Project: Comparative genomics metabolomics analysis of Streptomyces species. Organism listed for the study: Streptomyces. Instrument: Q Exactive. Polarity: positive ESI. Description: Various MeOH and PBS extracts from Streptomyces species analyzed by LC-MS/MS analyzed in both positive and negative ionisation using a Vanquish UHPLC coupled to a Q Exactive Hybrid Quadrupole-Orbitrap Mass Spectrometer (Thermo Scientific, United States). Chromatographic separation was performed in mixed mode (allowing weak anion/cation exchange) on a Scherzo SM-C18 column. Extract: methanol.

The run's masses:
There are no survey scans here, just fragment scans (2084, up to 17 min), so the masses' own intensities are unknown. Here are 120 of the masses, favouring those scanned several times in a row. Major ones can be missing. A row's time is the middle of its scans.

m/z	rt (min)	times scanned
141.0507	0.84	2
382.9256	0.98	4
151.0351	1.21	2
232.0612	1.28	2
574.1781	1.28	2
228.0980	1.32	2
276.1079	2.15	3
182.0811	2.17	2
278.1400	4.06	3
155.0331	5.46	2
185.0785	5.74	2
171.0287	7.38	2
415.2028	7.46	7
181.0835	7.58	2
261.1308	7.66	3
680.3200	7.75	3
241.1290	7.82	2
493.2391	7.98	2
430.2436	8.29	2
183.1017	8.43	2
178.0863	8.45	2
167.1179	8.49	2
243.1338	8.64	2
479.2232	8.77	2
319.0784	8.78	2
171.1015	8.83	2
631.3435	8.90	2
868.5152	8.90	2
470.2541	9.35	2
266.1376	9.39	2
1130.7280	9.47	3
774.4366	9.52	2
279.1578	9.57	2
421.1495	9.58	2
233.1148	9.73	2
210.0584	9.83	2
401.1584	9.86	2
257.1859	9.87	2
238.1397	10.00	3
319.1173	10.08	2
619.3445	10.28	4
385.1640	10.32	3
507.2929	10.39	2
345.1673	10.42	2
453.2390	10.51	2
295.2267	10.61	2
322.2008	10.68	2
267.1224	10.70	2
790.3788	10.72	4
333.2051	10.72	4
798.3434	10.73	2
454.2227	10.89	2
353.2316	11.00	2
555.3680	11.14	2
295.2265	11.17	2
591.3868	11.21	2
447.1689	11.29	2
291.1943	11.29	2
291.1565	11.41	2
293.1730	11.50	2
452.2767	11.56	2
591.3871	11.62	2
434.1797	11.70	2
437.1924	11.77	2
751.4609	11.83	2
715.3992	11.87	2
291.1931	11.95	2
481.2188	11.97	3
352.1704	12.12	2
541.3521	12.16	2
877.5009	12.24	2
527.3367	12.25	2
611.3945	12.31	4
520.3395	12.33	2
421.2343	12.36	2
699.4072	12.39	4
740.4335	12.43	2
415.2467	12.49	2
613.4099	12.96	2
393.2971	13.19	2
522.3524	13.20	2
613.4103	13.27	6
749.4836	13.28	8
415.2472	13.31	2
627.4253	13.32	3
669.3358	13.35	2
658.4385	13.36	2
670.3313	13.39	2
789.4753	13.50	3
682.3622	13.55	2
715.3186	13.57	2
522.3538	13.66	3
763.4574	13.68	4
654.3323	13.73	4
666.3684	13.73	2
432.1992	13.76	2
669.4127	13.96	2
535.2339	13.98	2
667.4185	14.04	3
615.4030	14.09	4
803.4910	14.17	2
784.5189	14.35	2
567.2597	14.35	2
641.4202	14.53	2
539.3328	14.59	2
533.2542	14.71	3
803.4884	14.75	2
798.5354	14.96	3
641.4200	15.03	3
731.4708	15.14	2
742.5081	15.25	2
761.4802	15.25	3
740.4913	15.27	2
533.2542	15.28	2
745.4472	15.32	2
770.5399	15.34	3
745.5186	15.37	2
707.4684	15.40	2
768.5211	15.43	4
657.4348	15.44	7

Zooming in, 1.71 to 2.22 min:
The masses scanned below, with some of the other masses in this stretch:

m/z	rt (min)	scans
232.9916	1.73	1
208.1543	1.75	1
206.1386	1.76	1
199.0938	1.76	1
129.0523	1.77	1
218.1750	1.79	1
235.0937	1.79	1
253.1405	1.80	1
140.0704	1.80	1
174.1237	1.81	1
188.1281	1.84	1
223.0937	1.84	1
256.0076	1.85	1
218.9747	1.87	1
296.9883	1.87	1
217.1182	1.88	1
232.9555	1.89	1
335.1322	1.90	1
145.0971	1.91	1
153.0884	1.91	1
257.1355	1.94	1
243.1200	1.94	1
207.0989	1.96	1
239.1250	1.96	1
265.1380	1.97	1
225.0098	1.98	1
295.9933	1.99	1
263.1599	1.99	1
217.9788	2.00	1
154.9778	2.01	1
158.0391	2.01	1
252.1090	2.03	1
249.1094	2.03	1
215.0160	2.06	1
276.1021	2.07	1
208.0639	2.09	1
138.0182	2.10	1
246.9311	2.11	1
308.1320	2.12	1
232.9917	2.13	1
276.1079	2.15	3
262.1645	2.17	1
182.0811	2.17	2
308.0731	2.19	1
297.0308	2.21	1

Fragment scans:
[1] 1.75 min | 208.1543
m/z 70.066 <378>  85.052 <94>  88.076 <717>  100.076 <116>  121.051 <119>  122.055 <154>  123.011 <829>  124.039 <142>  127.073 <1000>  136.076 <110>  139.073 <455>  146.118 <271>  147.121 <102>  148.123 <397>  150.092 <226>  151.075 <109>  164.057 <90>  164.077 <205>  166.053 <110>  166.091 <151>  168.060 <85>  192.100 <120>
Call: C9H22NO4+; most likely C9H21NO4 as [M+H]+. No structure assigned. Some main peaks are unassigned, so the spectrum may be mixed.

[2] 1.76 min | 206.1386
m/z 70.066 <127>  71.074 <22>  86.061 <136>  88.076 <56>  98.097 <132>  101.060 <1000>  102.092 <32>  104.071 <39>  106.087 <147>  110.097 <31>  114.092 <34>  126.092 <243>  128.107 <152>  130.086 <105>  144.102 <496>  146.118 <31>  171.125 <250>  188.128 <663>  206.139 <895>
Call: C9H20NO4+; most likely C9H19NO4 as [M+H]+. No structure assigned. Estimated probability 0.94.
Annotated peaks: 70.066 C4H8N+ | 86.061 C4H8NO+ | 88.076 C4H10NO+ | 98.097 C6H12N+ | 101.060 C5H9O2+ | 106.087 C4H12NO2+ | 126.092 C7H12NO+ | 128.107 C7H14NO+ (C2H6O3 lost) | 130.086 C6H12NO2+ (C3H8O2 lost) | 144.102 C7H14NO2+ (C2H6O2 lost) | 188.128 C9H18NO3+ (H2O lost) | 206.139 precursor

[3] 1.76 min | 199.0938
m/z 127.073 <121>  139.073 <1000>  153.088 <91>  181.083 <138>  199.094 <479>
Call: C6H11N6O2+; most likely C6H10N6O2 as [M+H]+. No structure assigned. Estimated probability 0.82.
Annotated peaks: 181.083 C6H9N6O+ (H2O lost) | 199.094 precursor
Ranked candidates for C6H10N6O2 [M+H]+: COCC(=O)Nc1nc(N)nc(N)n1 (in silico): 0.16 | other: 0.84

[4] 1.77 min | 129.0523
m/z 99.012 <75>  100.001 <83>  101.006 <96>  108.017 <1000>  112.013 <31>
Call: Likely magnesium adduct ion: MgC6H10Na+. Estimated probability 0.64.

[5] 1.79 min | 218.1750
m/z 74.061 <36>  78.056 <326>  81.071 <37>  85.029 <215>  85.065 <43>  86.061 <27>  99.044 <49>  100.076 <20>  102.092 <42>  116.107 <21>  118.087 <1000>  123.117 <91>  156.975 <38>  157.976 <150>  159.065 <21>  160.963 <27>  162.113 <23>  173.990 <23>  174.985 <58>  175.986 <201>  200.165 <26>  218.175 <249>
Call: Composition C11H24NO3+; not identified further. Estimated probability 1.00.
Annotated peaks: 78.056 C2H8NO2+ | 85.029 C4H5O2+ | 85.065 C5H9O+ | 99.044 C5H7O2+ | 102.092 C5H12NO+ | 118.087 C5H12NO2+ | 123.117 C9H15+ | 218.175 precursor

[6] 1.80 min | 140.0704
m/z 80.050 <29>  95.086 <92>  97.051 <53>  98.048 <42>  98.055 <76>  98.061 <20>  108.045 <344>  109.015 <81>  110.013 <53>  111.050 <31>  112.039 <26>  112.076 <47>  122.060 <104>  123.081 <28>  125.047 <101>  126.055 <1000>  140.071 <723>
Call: C7H10NO2+; most likely C7H9NO2 as [M+H]+. No structure assigned. Estimated probability 0.92.
Annotated peaks: 108.045 C6H6NO+ (CH4O lost) | 112.076 C6H10NO+ (CO lost) | 122.060 C7H8NO+ (H2O lost) | 125.047 C6H7NO2+• | 126.055 C6H8NO2+ (CH2 lost) | 140.071 precursor

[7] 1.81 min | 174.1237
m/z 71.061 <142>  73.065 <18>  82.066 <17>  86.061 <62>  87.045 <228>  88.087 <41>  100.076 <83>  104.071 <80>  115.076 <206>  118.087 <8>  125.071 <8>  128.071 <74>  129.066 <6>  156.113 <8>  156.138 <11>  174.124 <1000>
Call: C7H16N3O2+; most likely C7H15N3O2 as [M+H]+. No structure assigned. Estimated probability 0.95.
Annotated peaks: 71.061 C3H7N2+ | 82.066 C5H8N+ (C2H8N2O2 lost) | 86.061 C4H8NO+ (C3H8N2O lost) | 87.045 C4H7O2+ (C3H9N3 lost) | 88.087 C3H10N3+ (C4H6O2 lost) | 100.076 C5H10NO+ (C2H6N2O lost) | 104.071 C4H10NO2+ (C3H6N2 lost) | 115.076 C6H11O2+ (CH5N3 lost) | 128.071 C6H10NO2+ (CH6N2 lost) | 174.124 precursor
Ranked candidates for C7H15N3O2 [M+H]+: CN=C(NC)NCCCC(=O)O (in silico): 0.16 | other: 0.84

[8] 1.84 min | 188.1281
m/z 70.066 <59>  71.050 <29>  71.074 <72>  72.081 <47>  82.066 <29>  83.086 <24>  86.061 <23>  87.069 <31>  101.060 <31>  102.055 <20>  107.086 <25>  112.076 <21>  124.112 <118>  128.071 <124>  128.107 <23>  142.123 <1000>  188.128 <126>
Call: C9H18NO3+; most likely C9H17NO3 as [M+H]+. No structure assigned. Estimated probability 0.96.
Annotated peaks: 70.066 C4H8N+ | 72.081 C4H10N+ | 124.112 C8H14N+ (CH2O2 + H2O lost) | 128.071 C6H10NO2+ (C3H8O lost) | 142.123 C8H16NO+ (CH2O2 lost) | 188.128 precursor
Ranked candidates for C9H17NO3 [M+H]+: CC(=O)C(C)NC(C(=O)O)C(C)C (in silico): 0.15 | CCC(=O)CNC(C(=O)O)C(C)C (in silico): 0.05 | other: 0.80

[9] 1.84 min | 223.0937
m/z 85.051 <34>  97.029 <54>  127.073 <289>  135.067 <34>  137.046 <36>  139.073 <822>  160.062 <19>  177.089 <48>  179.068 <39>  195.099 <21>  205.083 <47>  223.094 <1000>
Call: Best ion formula, uncertain: C8H11N6O2+. Estimated probability 0.65.
Annotated peaks: 135.067 C6H7N4+ (C2H4N2O2 lost) | 137.046 C5H5N4O+ (C3H6N2O lost) | 177.089 C7H9N6+ (CH2O2 lost) | 179.068 C6H7N6O+ (C2H4O lost) | 205.083 C8H9N6O+ (H2O lost) | 223.094 precursor

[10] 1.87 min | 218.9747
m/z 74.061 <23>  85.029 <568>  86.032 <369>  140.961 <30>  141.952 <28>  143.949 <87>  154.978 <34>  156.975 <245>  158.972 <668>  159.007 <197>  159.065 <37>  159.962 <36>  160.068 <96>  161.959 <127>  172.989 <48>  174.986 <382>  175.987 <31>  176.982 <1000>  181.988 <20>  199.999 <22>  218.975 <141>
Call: Reads as inorganic or metal-containing ion. Estimated probability 0.80.

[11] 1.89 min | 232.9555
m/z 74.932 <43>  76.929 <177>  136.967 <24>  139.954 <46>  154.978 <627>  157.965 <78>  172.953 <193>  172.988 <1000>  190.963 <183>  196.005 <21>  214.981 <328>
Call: Reads as inorganic or metal-containing ion. Estimated probability 0.80.

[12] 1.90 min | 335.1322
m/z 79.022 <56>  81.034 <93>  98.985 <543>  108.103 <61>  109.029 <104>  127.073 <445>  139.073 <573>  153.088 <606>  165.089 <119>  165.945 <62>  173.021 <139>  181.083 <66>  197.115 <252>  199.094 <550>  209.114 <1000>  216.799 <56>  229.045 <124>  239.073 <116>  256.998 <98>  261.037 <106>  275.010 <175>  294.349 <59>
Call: Fragments with one fitting formula: 109.029 C6H5O2+, 81.034 C5H5O+.

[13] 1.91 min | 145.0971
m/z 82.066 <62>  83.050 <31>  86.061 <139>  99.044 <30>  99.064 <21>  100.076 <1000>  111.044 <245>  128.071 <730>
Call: Composition C6H13N2O2+; not identified further. Estimated probability 1.00. Likely class: Fatty Acyls.
Annotated peaks: 82.066 C5H8N+ (CH5NO2 lost) | 86.061 C4H8NO+ (C2H5NO lost) | 100.076 C5H10NO+ (CH3NO lost) | 128.071 C6H10NO2+ (NH3 lost)

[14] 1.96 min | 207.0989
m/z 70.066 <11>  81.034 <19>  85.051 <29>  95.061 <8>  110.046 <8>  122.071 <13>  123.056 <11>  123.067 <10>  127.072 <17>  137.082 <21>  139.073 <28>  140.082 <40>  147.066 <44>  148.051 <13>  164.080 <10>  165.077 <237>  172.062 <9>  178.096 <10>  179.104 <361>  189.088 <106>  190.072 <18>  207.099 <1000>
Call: Composition C8H11N6O+; not identified further. Estimated probability 0.96.
Annotated peaks: 137.082 C6H9N4+ (C2H2N2O lost) | 140.082 C6H10N3O+ (C2HN3 lost) | 147.066 C7H7N4+ (CH4N2O lost) | 165.077 C7H9N4O+ (CH2N2 lost) | 179.104 C7H11N6+ (CO lost) | 189.088 C8H9N6+ (H2O lost) | 190.072 C8H8N5O+ (NH3 lost) | 207.099 precursor

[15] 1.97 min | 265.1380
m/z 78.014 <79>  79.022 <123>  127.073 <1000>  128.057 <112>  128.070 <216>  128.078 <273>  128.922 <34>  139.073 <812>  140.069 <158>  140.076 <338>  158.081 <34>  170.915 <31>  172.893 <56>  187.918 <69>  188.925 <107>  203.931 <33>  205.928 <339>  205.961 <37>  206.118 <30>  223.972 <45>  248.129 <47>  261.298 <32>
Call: Tentatively Nc1nc(N)nc(NCNc2nc(N)nc(N)n2)n1 (C7H12N12, [M+H]+). Estimated probability 0.63.
Ranked candidates for C7H12N12 [M+H]+: Nc1nc(N)nc(NCNc2nc(N)nc(N)n2)n1: 0.63 | other: 0.37

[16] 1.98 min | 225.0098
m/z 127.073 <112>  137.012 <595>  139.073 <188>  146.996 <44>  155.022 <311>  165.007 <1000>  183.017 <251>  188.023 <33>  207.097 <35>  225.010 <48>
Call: Best ion formula, uncertain: C7H10KN2O2S+. Estimated probability 0.85.
Annotated peaks: 137.012 C4H6KN2O+ (C3H4OS lost) | 146.996 C5H4KN2O+ (C2H6OS lost) | 155.022 C4H8KN2O2+ (C3H2S lost) | 165.007 C5H6KN2O2+ (C2H4S lost) | 225.010 precursor

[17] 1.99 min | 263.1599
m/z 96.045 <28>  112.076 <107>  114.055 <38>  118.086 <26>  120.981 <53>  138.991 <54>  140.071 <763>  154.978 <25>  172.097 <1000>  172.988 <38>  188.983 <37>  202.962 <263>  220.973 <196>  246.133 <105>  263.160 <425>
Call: C11H23N2O5+; most likely C11H22N2O5 as [M+H]+. No structure assigned. Estimated probability 0.83.
Annotated peaks: 112.076 C6H10NO+ | 140.071 C7H10NO2+ | 172.097 C8H14NO3+ (C3H9NO2 lost) | 263.160 precursor

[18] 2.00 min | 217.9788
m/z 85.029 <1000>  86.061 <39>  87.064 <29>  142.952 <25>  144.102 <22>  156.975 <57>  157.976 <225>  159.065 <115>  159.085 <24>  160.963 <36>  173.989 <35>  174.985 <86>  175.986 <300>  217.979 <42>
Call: Reads as inorganic or metal-containing ion. Estimated probability 0.80.

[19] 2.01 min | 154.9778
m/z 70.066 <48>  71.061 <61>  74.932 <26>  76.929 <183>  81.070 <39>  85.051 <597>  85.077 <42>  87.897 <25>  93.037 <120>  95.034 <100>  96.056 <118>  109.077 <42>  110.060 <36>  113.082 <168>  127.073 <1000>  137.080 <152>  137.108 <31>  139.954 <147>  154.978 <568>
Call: Unassigned.

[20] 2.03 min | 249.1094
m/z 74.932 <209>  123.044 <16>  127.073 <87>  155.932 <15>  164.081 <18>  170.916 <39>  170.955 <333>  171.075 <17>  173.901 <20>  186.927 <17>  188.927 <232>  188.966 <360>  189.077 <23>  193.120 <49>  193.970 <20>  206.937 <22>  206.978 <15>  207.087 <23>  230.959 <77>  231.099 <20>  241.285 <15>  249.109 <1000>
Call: Best ion formula, uncertain: C12H18NaO4+. This ion alone may not settle the call. Some main peaks are unassigned, so the spectrum may be mixed.

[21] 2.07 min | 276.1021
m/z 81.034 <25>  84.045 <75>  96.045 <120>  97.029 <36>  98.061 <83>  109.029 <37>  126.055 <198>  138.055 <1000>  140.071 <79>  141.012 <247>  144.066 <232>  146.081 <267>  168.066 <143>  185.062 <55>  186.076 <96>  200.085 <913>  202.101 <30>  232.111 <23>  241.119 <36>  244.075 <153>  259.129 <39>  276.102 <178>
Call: Fragments with one fitting formula: 168.066 C8H10NO3+, 146.081 C6H12NO3+, 144.066 C6H10NO3+, 140.071 C7H10NO2+, 138.055 C7H8NO2+, 126.055 C6H8NO2+, 98.061 C5H8NO+, 96.045 C5H6NO+, 84.045 C4H6NO+.

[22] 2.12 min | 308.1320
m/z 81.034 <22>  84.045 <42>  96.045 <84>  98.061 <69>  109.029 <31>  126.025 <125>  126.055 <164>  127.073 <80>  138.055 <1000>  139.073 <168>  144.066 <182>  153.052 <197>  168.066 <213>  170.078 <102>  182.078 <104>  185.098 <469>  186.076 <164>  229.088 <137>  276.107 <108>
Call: Mass differences fit CH4O to 276.107. Fragments with one fitting formula: 168.066 C8H10NO3+, 144.066 C6H10NO3+, 138.055 C7H8NO2+, 126.055 C6H8NO2+, 98.061 C5H8NO+, 96.045 C5H6NO+.

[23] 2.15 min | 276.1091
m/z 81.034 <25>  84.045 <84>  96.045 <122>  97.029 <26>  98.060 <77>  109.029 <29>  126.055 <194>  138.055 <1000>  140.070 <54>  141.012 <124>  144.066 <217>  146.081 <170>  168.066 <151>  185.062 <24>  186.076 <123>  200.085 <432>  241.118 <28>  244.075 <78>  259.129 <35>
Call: Tentatively N-Acetylmuramic Acid, CC(=O)NC1C(O)OC(CO)C(O)C1OC(C)C(=O)O (C11H19NO8, [M+H-H2O]+). Estimated probability 0.55.
Annotated peaks: 84.045 C4H6NO+ | 96.045 C5H6NO+ | 98.060 C5H8NO+ | 126.055 C6H8NO2+ | 138.055 C7H8NO2+ | 140.070 C7H10NO2+ | 144.066 C6H10NO3+ | 146.081 C6H12NO3+ | 168.066 C8H10NO3+ | 186.076 C8H12NO4+ (C3H6O3 lost)
Ranked candidates: N-Acetylmuramic Acid, CC(=O)NC1C(O)OC(CO)C(O)C1OC(C)C(=O)O as [M+H-H2O]+: 0.66 | CC(O)=NC1C2OCC(O2)C(O)C1OC(C)C(=O)O as [M+H]+: 0.15 | C=CC(=O)N(C(C)=O)C1C(O)OC(CO)C(O)C1O as [M+H]+: 0.05 | other: 0.14

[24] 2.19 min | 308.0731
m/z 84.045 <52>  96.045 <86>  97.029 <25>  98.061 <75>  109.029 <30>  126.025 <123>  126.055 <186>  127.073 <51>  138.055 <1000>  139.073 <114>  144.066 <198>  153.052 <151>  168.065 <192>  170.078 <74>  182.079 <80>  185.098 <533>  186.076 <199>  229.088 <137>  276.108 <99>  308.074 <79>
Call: Fragments with one fitting formula: 168.065 C8H10NO3+, 144.066 C6H10NO3+, 138.055 C7H8NO2+, 126.055 C6H8NO2+, 98.061 C5H8NO+, 96.045 C5H6NO+, 84.045 C4H6NO+. Candidate ion formulas, none certain: C10H18N3O4S2+ 0.48.

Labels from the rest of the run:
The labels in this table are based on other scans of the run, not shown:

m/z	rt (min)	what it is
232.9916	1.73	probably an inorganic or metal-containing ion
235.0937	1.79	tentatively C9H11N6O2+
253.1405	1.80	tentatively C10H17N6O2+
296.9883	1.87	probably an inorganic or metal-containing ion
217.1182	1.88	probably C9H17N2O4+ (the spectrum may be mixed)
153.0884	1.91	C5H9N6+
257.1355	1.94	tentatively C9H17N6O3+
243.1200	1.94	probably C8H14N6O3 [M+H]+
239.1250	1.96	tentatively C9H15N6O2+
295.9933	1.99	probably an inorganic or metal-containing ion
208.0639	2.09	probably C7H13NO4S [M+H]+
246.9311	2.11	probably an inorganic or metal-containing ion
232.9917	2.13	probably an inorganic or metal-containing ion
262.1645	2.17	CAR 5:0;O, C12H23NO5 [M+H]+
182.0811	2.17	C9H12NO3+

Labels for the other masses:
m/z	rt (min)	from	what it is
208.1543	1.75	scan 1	probably C9H21NO4 [M+H]+ (the spectrum may be mixed)
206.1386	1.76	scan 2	probably C9H19NO4 [M+H]+
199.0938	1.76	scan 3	probably C6H10N6O2 [M+H]+
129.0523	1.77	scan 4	probably a magnesium adduct ion
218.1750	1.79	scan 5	C11H24NO3+
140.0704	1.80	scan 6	probably C7H9NO2 [M+H]+
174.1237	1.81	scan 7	probably C7H15N3O2 [M+H]+
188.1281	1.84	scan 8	probably C9H17NO3 [M+H]+
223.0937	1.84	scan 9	tentatively C8H11N6O2+
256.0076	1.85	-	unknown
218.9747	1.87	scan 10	probably an inorganic or metal-containing ion
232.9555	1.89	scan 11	probably an inorganic or metal-containing ion
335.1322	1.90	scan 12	unknown
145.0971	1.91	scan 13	C6H13N2O2+
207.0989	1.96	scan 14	C8H11N6O+
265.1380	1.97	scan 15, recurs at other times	tentatively Nc1nc(N)nc(NCNc2nc(N)nc(N)n2)n1, C7H12N12 [M+H]+, usually a lab contaminant (perhaps background, or a peak's tail)
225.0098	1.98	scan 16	tentatively C7H10KN2O2S+
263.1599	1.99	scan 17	probably C11H22N2O5 [M+H]+
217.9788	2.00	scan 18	probably an inorganic or metal-containing ion
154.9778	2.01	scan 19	unknown
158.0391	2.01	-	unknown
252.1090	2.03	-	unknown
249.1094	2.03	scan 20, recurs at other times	tentatively C12H18NaO4+ (the spectrum may be mixed) (perhaps background, or a peak's tail)
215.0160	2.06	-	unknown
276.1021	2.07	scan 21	unknown
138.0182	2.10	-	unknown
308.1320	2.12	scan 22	unknown
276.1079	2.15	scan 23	tentatively N-Acetylmuramic Acid, C11H19NO8 [M+H-H2O]+
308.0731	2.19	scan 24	unknown
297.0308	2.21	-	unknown